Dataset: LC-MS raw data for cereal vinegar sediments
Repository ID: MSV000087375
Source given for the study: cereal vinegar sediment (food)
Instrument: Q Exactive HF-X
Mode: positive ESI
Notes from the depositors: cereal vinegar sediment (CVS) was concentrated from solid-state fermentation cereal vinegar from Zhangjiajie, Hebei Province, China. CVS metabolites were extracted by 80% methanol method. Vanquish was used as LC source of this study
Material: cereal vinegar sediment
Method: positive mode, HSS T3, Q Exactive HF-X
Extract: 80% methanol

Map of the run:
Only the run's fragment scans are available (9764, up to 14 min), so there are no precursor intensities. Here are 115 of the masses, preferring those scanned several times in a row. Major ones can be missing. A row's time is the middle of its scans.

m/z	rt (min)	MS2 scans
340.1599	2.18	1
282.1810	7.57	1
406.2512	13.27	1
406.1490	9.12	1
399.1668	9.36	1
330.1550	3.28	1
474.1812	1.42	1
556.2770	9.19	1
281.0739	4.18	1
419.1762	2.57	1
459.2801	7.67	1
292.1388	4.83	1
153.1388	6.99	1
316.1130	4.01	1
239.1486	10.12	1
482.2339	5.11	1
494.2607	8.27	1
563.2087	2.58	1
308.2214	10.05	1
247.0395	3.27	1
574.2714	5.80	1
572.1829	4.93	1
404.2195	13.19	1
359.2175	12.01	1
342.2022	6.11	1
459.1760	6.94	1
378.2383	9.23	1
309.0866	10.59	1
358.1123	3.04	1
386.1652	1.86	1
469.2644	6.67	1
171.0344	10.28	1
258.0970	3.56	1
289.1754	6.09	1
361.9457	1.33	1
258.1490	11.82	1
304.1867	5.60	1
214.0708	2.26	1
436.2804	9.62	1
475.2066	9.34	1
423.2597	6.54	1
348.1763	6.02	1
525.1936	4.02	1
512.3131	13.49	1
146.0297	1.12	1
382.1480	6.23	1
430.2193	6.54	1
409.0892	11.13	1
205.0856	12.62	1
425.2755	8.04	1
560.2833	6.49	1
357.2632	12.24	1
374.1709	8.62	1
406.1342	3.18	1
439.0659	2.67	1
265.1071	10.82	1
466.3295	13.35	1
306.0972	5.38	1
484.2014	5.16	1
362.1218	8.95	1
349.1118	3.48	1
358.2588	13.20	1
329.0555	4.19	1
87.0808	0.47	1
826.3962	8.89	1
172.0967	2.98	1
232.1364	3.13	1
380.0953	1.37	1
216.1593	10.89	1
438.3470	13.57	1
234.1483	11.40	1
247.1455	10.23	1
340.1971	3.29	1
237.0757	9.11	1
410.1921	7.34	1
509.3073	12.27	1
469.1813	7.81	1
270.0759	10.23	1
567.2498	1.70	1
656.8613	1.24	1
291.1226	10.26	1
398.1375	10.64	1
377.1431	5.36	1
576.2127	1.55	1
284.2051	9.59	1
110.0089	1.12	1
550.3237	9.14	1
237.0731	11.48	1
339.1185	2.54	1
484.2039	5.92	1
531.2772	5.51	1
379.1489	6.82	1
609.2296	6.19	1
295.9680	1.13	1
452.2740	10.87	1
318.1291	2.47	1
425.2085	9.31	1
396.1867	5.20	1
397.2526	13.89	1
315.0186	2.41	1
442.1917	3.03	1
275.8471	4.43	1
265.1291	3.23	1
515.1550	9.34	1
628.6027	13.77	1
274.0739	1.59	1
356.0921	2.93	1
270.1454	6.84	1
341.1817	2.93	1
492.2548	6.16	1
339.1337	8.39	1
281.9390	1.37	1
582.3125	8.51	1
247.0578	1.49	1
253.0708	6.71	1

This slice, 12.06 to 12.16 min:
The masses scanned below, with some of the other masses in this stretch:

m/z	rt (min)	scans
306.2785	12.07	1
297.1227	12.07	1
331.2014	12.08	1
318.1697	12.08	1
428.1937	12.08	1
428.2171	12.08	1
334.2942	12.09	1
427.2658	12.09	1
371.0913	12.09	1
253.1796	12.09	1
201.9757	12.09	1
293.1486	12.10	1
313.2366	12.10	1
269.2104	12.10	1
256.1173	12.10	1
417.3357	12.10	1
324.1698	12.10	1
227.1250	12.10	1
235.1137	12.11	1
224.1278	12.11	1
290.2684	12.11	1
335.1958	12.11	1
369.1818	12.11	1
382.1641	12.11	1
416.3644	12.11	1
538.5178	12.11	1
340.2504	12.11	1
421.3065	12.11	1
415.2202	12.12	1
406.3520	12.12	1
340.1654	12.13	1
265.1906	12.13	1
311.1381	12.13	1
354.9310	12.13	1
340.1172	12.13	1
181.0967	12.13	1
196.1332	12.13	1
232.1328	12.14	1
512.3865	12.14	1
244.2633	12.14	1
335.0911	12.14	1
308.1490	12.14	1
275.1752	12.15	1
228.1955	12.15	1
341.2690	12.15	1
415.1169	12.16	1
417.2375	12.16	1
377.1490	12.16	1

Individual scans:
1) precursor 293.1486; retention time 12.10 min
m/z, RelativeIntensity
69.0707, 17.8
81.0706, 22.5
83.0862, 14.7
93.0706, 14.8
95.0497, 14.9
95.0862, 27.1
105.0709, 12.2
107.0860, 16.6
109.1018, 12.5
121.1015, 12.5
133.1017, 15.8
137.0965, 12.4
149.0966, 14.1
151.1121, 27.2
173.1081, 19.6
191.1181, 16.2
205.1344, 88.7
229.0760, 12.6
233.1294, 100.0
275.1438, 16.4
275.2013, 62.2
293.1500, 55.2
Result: C15H21N2O4+; most likely C15H20N2O4 as [M+H]+. No structure assigned. Confidence 0.75.
Assigned peaks:
  293.1500: C15H21N2O4+ precursor
  233.1294: C13H17N2O2+ loss of C2H4O2
  205.1344: C12H17N2O+ loss of C3H4O3
  191.1181: C11H15N2O+
  173.1081: C11H13N2+
  151.1121: C10H15O+
  149.0966: C10H13O+
  137.0965: C9H13O+
  133.1017: C10H13+
  121.1015: C9H13+
  109.1018: C8H13+
  107.0860: C8H11+
  105.0709: C8H9+
  95.0862: C7H11+
  95.0497: C6H7O+
  93.0706: C7H9+
  83.0862: C6H11+
  81.0706: C6H9+
  69.0707: C5H9+

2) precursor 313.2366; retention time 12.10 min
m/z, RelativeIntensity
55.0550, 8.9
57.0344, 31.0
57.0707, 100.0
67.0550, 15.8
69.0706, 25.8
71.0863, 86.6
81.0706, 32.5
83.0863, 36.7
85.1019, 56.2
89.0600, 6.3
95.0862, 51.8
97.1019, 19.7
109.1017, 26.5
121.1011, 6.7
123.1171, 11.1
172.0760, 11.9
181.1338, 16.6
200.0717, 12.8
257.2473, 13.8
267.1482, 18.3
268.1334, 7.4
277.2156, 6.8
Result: Ion formula C18H33O4+; adduct and structure open. Confidence 0.95.
Assigned peaks:
  123.1171: C9H15+
  121.1011: C9H13+
  109.1017: C8H13+
  97.1019: C7H13+
  95.0862: C7H11+
  85.1019: C6H13+
  83.0863: C6H11+
  81.0706: C6H9+
  71.0863: C5H11+
  69.0706: C5H9+
  67.0550: C5H7+
  57.0707: C4H9+
  57.0344: C3H5O+
  55.0550: C4H7+

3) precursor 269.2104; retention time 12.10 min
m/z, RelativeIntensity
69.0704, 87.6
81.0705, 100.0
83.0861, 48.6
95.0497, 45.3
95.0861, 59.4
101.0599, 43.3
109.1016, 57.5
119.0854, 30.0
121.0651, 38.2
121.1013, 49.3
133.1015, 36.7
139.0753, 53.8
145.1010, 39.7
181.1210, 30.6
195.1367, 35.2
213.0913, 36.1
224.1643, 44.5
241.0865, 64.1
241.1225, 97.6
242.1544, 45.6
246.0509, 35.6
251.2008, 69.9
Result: Mass differences fit H2O to 251.2008. Fragments with one fitting formula: 121.1013 C9H13+, 109.1016 C8H13+, 101.0599 C5H9O2+, 95.0861 C7H11+, 95.0497 C6H7O+, 83.0861 C6H11+, 81.0705 C6H9+, 69.0704 C5H9+. No formula scored well. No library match.

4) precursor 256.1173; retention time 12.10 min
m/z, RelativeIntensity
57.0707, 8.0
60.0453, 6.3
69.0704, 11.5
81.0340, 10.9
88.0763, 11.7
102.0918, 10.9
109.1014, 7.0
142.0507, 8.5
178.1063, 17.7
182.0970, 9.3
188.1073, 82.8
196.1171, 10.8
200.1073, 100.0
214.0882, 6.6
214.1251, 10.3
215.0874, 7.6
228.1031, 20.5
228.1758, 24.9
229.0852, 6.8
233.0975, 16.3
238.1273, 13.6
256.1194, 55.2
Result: Fragments with one fitting formula: 142.0507 C6H8NO3+, 109.1014 C8H13+, 102.0918 C5H12NO+, 88.0763 C4H10NO+, 81.0340 C5H5O+, 69.0704 C5H9+, 57.0707 C4H9+. No formula scored well. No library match.

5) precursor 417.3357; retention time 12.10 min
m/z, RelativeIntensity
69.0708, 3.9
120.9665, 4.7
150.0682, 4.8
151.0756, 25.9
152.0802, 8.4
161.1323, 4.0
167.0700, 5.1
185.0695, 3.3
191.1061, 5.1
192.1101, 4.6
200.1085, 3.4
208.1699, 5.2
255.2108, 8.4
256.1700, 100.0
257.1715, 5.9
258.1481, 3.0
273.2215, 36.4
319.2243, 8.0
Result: C27H45O3+; most likely C27H44O3 as [M+H]+. No structure assigned. Some main peaks are unassigned, so the spectrum may be mixed.

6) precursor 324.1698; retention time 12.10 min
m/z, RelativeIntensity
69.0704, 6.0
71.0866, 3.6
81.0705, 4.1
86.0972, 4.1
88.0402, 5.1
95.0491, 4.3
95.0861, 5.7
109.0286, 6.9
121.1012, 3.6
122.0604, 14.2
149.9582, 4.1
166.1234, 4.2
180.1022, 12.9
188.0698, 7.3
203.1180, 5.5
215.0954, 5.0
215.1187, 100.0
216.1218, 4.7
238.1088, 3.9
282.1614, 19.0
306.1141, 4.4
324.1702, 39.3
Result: Mass differences fit C2H2O to 282.1614. Fragments with one fitting formula: 122.0604 C7H8NO+, 109.0286 C6H5O2+, 95.0861 C7H11+, 88.0402 C3H6NO2+, 69.0704 C5H9+. Ranked ion formulas (unconfirmed): C19H22N3O2+, score 0.15. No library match.

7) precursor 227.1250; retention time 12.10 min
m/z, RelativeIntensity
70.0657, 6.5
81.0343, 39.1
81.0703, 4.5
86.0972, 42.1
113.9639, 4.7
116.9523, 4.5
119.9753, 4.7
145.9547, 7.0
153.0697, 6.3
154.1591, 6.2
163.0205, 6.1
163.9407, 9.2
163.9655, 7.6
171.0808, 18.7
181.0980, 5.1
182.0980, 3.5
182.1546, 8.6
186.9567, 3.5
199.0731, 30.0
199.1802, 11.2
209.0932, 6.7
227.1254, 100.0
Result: No formula scored well. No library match.

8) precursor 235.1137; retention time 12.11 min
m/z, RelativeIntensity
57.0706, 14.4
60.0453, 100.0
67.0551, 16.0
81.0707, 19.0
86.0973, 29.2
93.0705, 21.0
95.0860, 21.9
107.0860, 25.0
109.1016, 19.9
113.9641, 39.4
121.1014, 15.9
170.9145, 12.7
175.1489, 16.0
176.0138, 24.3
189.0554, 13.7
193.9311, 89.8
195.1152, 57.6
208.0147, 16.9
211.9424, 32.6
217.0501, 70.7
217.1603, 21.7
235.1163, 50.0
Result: Fragments with one fitting formula: 121.1014 C9H13+, 109.1016 C8H13+, 107.0860 C8H11+, 95.0860 C7H11+, 86.0973 C5H12N+, 81.0707 C6H9+, 67.0551 C5H7+, 57.0706 C4H9+. Commonly read as 86.0973 (leucine or isoleucine immonium), though other structures fit. No formula scored well. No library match.

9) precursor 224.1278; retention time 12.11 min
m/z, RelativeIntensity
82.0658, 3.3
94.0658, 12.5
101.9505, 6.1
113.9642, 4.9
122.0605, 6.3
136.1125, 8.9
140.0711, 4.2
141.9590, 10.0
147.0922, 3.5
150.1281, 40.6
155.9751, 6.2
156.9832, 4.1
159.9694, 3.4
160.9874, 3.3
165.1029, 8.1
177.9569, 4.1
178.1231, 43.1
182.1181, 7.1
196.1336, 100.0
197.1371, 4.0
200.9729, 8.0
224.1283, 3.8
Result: Ion formula C12H18NO3+; adduct and structure open. Confidence 1.00. Class: Carboxylic acids and derivatives.
Assigned peaks:
  224.1283: C12H18NO3+ precursor
  196.1336: C11H18NO2+ loss of CO
  182.1181: C10H16NO2+ loss of C2H2O
  178.1231: C11H16NO+ loss of CH2O2
  150.1281: C10H16N+ loss of C2H2O3
  140.0711: C7H10NO2+ loss of C5H8O
  136.1125: C9H14N+ loss of C3H4O3
  122.0605: C7H8NO+
  94.0658: C6H8N+

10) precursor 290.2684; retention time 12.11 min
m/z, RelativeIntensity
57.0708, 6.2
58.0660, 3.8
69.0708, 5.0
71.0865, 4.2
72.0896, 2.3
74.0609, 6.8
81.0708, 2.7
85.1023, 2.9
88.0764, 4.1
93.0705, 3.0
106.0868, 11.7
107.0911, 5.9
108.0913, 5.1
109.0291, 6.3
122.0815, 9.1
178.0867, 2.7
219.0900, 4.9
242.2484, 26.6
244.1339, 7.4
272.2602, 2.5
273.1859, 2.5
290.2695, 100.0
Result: Best ion formula, uncertain: C16H36NO3+. Confidence 0.85.
Assigned peaks:
  290.2695: C16H36NO3+ precursor
  272.2602: C16H34NO2+ loss of H2O
  242.2484: C15H32NO+ loss of CH4O2
  122.0815: C4H12NO3+
  106.0868: C4H12NO2+
  93.0705: C7H9+
  88.0764: C4H10NO+
  85.1023: C6H13+
  81.0708: C6H9+
  74.0609: C3H8NO+
  71.0865: C5H11+
  69.0708: C5H9+
  58.0660: C3H8N+
  57.0708: C4H9+
Possible structures for C16H32O3 [M+NH4]+ (probability):
  0.09 16-hydroxypalmitic acid, O=C(O)CCCCCCCCCCCCCCCO
  0.04 hydroxyhexadecanoate, CCCCCCCCCCCCCCC(O)C(=O)O
  0.87 not listed

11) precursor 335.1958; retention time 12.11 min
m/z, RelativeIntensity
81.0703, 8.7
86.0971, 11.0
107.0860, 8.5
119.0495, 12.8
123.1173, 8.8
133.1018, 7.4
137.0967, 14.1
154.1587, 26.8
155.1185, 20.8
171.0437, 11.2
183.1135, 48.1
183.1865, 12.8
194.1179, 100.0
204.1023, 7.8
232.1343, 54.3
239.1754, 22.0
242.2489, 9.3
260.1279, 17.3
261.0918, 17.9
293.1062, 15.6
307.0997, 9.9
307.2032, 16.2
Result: Mass differences fit CO to 307.2032. Fragments with one fitting formula: 155.1185 C8H15N2O+, 137.0967 C9H13O+, 133.1018 C10H13+, 123.1173 C9H15+, 107.0860 C8H11+, 86.0971 C5H12N+, 81.0703 C6H9+. No formula scored well. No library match.

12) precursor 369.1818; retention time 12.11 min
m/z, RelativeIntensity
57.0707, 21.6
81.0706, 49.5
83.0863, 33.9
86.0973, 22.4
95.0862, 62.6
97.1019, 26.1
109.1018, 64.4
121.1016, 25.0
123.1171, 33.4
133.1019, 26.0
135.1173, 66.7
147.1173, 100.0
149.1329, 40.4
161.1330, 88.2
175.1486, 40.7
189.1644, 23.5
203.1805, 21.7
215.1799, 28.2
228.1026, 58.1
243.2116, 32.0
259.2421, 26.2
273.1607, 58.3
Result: Fragments with one fitting formula: 161.1330 C12H17+, 149.1329 C11H17+, 147.1173 C11H15+, 135.1173 C10H15+, 133.1019 C10H13+, 123.1171 C9H15+, 121.1016 C9H13+, 109.1018 C8H13+, 97.1019 C7H13+, 95.0862 C7H11+, 86.0973 C5H12N+, 83.0863 C6H11+, 81.0706 C6H9+, 57.0707 C4H9+. Commonly read as 86.0973 (leucine or isoleucine immonium), though other structures fit. Ranked ion formulas (unconfirmed): C21H25N2O4+, score 0.12. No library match.

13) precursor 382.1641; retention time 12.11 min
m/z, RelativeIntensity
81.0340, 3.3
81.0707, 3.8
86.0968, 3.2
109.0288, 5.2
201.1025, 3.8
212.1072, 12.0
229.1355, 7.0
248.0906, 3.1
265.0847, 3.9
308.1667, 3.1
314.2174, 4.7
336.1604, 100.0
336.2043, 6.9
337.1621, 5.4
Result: Mass differences fit CH2O2 to 336.1604. Fragments with one fitting formula: 109.0288 C6H5O2+. Ranked ion formulas (unconfirmed): C14H28N3O7S+, score 0.35. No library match.

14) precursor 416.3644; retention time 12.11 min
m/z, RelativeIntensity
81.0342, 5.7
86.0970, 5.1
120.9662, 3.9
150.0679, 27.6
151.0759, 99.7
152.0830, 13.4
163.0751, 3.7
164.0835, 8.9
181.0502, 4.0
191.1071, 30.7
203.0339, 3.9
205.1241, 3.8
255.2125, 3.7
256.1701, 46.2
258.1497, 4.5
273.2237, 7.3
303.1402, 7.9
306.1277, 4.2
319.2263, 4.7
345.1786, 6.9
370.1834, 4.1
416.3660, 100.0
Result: Fragments with one fitting formula: 86.0970 C5H12N+, 81.0342 C5H5O+. No formula scored well. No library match.

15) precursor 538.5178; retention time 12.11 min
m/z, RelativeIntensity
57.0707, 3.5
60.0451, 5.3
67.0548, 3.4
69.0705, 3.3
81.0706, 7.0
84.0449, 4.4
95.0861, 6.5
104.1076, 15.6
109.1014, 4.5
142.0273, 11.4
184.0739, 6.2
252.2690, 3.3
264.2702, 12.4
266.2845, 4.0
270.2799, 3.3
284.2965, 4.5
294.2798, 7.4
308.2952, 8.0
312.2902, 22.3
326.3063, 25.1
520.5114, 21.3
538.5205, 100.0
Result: ceramide; Cer 18:1;O2/16:0; C34H67NO3; [M+H]+. Double-bond positions are not determined.
Assigned peaks:
  538.5205: C34H68NO3+ precursor
  520.5114: C34H66NO2+ loss of H2O
  326.3063: C20H40NO2+
  312.2902: C19H38NO2+
  308.2952: C20H38NO+
  294.2798: C19H36NO+
  284.2965: C18H38NO+
  270.2799: C17H36NO+
  266.2845: C18H36N+
  264.2702: C18H34N+
  252.2690: C17H34N+
  109.1014: C8H13+
  95.0861: C7H11+
  84.0449: C4H6NO+
  81.0706: C6H9+
  69.0705: C5H9+
  67.0548: C5H7+
  60.0451: C2H6NO+
  57.0707: C4H9+

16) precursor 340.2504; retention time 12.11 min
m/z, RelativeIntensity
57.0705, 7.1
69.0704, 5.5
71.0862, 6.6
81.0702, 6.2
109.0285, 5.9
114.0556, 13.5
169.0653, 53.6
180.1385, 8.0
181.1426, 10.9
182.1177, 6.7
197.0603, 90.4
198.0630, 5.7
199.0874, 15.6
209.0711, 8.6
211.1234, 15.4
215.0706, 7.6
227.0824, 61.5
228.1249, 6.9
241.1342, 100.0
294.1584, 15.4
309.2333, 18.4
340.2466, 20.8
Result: Fragments with one fitting formula: 114.0556 C5H8NO2+, 109.0285 C6H5O2+, 81.0702 C6H9+, 71.0862 C5H11+, 69.0704 C5H9+, 57.0705 C4H9+. No formula scored well. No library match.

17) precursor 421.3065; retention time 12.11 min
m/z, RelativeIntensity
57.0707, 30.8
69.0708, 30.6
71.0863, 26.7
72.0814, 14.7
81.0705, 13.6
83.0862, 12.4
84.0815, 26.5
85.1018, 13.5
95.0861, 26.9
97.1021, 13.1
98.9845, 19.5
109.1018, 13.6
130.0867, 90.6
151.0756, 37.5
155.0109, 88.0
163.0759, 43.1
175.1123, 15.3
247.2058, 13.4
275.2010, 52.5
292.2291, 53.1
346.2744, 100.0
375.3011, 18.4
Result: Fragments with one fitting formula: 130.0867 C6H12NO2+, 109.1018 C8H13+, 97.1021 C7H13+, 95.0861 C7H11+, 85.1018 C6H13+, 84.0815 C5H10N+, 83.0862 C6H11+, 81.0705 C6H9+, 72.0814 C4H10N+, 71.0863 C5H11+, 69.0708 C5H9+. Commonly read as 84.0815 (lysine or pipecolate immonium), though other structures fit. No formula scored well. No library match.

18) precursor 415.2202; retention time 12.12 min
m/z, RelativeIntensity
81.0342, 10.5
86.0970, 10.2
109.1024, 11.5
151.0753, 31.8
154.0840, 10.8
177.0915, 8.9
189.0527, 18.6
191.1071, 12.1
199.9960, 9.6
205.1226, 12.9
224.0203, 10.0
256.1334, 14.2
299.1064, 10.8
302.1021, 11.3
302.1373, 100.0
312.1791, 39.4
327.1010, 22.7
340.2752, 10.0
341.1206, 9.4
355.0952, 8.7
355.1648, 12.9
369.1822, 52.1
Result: Fragments with one fitting formula: 86.0970 C5H12N+, 81.0342 C5H5O+. No formula scored well. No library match.

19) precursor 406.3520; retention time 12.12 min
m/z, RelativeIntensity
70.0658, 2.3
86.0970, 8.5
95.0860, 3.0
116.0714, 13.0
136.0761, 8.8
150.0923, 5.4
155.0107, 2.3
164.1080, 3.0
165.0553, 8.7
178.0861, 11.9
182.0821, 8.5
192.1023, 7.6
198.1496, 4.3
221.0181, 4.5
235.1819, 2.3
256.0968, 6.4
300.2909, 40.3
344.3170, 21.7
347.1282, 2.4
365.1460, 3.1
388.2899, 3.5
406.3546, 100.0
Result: Best ion formula, uncertain: C22H48NO5+. The call may need more than this one scan. Confidence 0.67.
Assigned peaks:
  406.3546: C22H48NO5+ precursor
  344.3170: C20H42NO3+ loss of C2H6O2
  300.2909: C18H38NO2+
  198.1496: C11H20NO2+
  164.1080: C10H14NO+
  150.0923: C9H12NO+
  136.0761: C8H10NO+
  116.0714: C5H10NO2+
  95.0860: C7H11+
  86.0970: C5H12N+
  70.0658: C4H8N+
Possible structures for C22H47NO5 [M+H]+ (probability):
  0.39 CCCCCCCCCCCCN(CCOCCO)CCOCCOCCO
  0.61 not listed

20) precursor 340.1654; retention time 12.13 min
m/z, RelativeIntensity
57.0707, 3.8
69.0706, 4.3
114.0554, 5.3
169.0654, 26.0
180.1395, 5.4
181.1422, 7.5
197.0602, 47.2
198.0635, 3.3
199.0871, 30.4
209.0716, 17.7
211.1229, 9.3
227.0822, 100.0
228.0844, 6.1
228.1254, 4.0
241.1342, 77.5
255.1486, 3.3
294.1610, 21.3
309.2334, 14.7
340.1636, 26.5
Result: C19H22N3O3+; most likely C19H21N3O3 as [M+H]+. No structure assigned. Confidence 0.84.
Assigned peaks:
  340.1636: C19H22N3O3+ precursor
  294.1610: C18H20N3O+ loss of CH2O2
  241.1342: C15H17N2O+ loss of C4H5NO2
  227.0822: C13H11N2O2+
  209.0716: C13H9N2O+
  199.0871: C12H11N2O+
  197.0602: C13H9O2+
  180.1395: C11H18NO+
  169.0654: C12H9O+
  114.0554: C5H8NO2+
  69.0706: C5H9+
Possible structures for C19H21N3O3 [M+H]+ (probability):
  0.07 CCC(C)C(NC(=O)c1cc2c([nH]c3ccccc32)c(C)n1)C(=O)O
  0.05 Cc1nc(C(=O)NC(CC(C)C)C(=O)O)cc2c1[nH]c1ccccc12
  0.88 not listed

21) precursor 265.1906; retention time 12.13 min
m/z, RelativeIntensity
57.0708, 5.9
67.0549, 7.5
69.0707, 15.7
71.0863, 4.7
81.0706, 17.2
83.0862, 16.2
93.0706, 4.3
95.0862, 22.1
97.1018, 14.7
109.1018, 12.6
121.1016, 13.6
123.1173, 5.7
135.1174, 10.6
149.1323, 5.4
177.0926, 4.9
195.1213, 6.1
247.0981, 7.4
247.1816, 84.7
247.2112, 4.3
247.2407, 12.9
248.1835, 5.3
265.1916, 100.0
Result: Ion formula C15H25N2O2+; adduct and structure open. Confidence 0.95.
Assigned peaks:
  265.1916: C15H25N2O2+ precursor
  247.1816: C15H23N2O+ loss of H2O
  177.0926: C11H13O2+ loss of C4H12N2
  149.1323: C11H17+
  135.1174: C10H15+
  123.1173: C9H15+
  121.1016: C9H13+
  109.1018: C8H13+
  97.1018: C7H13+
  95.0862: C7H11+
  93.0706: C7H9+
  83.0862: C6H11+
  81.0706: C6H9+
  71.0863: C5H11+
  69.0707: C5H9+
  67.0549: C5H7+
  57.0708: C4H9+

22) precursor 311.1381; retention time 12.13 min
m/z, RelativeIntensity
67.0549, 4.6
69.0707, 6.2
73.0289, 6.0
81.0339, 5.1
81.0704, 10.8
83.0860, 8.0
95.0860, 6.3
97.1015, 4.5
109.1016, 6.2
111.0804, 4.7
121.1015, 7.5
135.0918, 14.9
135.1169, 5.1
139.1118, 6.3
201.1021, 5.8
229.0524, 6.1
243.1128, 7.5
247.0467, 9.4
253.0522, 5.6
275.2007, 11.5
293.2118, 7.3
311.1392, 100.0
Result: Fragments with one fitting formula: 135.1169 C10H15+, 135.0918 C8H11N2+, 121.1015 C9H13+, 109.1016 C8H13+, 97.1015 C7H13+, 95.0860 C7H11+, 83.0860 C6H11+, 81.0704 C6H9+, 81.0339 C5H5O+, 73.0289 C3H5O2+, 69.0707 C5H9+, 67.0549 C5H7+. No formula scored well. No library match.

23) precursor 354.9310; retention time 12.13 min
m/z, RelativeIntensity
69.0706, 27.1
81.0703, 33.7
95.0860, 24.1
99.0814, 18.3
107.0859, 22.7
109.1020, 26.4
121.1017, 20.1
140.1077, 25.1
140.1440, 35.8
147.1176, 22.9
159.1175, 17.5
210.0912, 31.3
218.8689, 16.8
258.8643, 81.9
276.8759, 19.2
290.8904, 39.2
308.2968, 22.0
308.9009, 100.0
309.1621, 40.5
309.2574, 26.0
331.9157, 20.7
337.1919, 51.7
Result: Fragments with one fitting formula: 147.1176 C11H15+, 140.1440 C9H18N+, 140.1077 C8H14NO+, 121.1017 C9H13+, 109.1020 C8H13+, 107.0859 C8H11+, 99.0814 C6H11O+, 95.0860 C7H11+, 81.0703 C6H9+, 69.0706 C5H9+. No formula scored well. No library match.

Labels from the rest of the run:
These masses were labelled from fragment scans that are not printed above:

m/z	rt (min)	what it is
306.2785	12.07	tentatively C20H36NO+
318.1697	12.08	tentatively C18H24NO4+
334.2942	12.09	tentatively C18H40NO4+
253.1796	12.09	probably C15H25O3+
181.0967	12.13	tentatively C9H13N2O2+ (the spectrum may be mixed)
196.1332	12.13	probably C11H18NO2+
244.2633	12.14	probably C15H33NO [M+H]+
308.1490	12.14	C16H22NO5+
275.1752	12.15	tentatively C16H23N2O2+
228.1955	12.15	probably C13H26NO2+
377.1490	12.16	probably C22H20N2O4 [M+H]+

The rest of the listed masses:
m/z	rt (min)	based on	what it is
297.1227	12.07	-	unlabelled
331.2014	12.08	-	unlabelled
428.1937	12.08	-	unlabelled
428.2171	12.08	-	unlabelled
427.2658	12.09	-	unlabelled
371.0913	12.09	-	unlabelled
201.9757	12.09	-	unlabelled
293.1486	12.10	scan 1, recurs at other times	probably C15H20N2O4 [M+H]+ (perhaps background, or a peak's tail)
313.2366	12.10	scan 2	C18H33O4+
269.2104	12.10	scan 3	unlabelled
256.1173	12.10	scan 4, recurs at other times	unlabelled (perhaps background, or a peak's tail)
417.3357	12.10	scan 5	probably C27H44O3 [M+H]+ (the spectrum may be mixed)
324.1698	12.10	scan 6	unlabelled
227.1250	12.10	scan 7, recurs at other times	unlabelled (perhaps background, or a peak's tail)
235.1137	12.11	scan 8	unlabelled
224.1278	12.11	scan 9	C12H18NO3+
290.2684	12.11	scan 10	tentatively C16H36NO3+
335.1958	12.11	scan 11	unlabelled
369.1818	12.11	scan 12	unlabelled
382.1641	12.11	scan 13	unlabelled
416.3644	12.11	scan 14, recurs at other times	unlabelled (perhaps background, or a peak's tail)
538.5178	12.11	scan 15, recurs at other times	Cer 18:1;O2/16:0, C34H67NO3 [M+H]+ (perhaps background, or a peak's tail)
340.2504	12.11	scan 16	unlabelled
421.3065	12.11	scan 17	unlabelled
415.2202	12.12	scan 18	unlabelled
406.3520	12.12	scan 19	tentatively C22H48NO5+
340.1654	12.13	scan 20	probably C19H21N3O3 [M+H]+
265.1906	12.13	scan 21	C15H25N2O2+
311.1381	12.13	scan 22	unlabelled
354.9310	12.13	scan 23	unlabelled
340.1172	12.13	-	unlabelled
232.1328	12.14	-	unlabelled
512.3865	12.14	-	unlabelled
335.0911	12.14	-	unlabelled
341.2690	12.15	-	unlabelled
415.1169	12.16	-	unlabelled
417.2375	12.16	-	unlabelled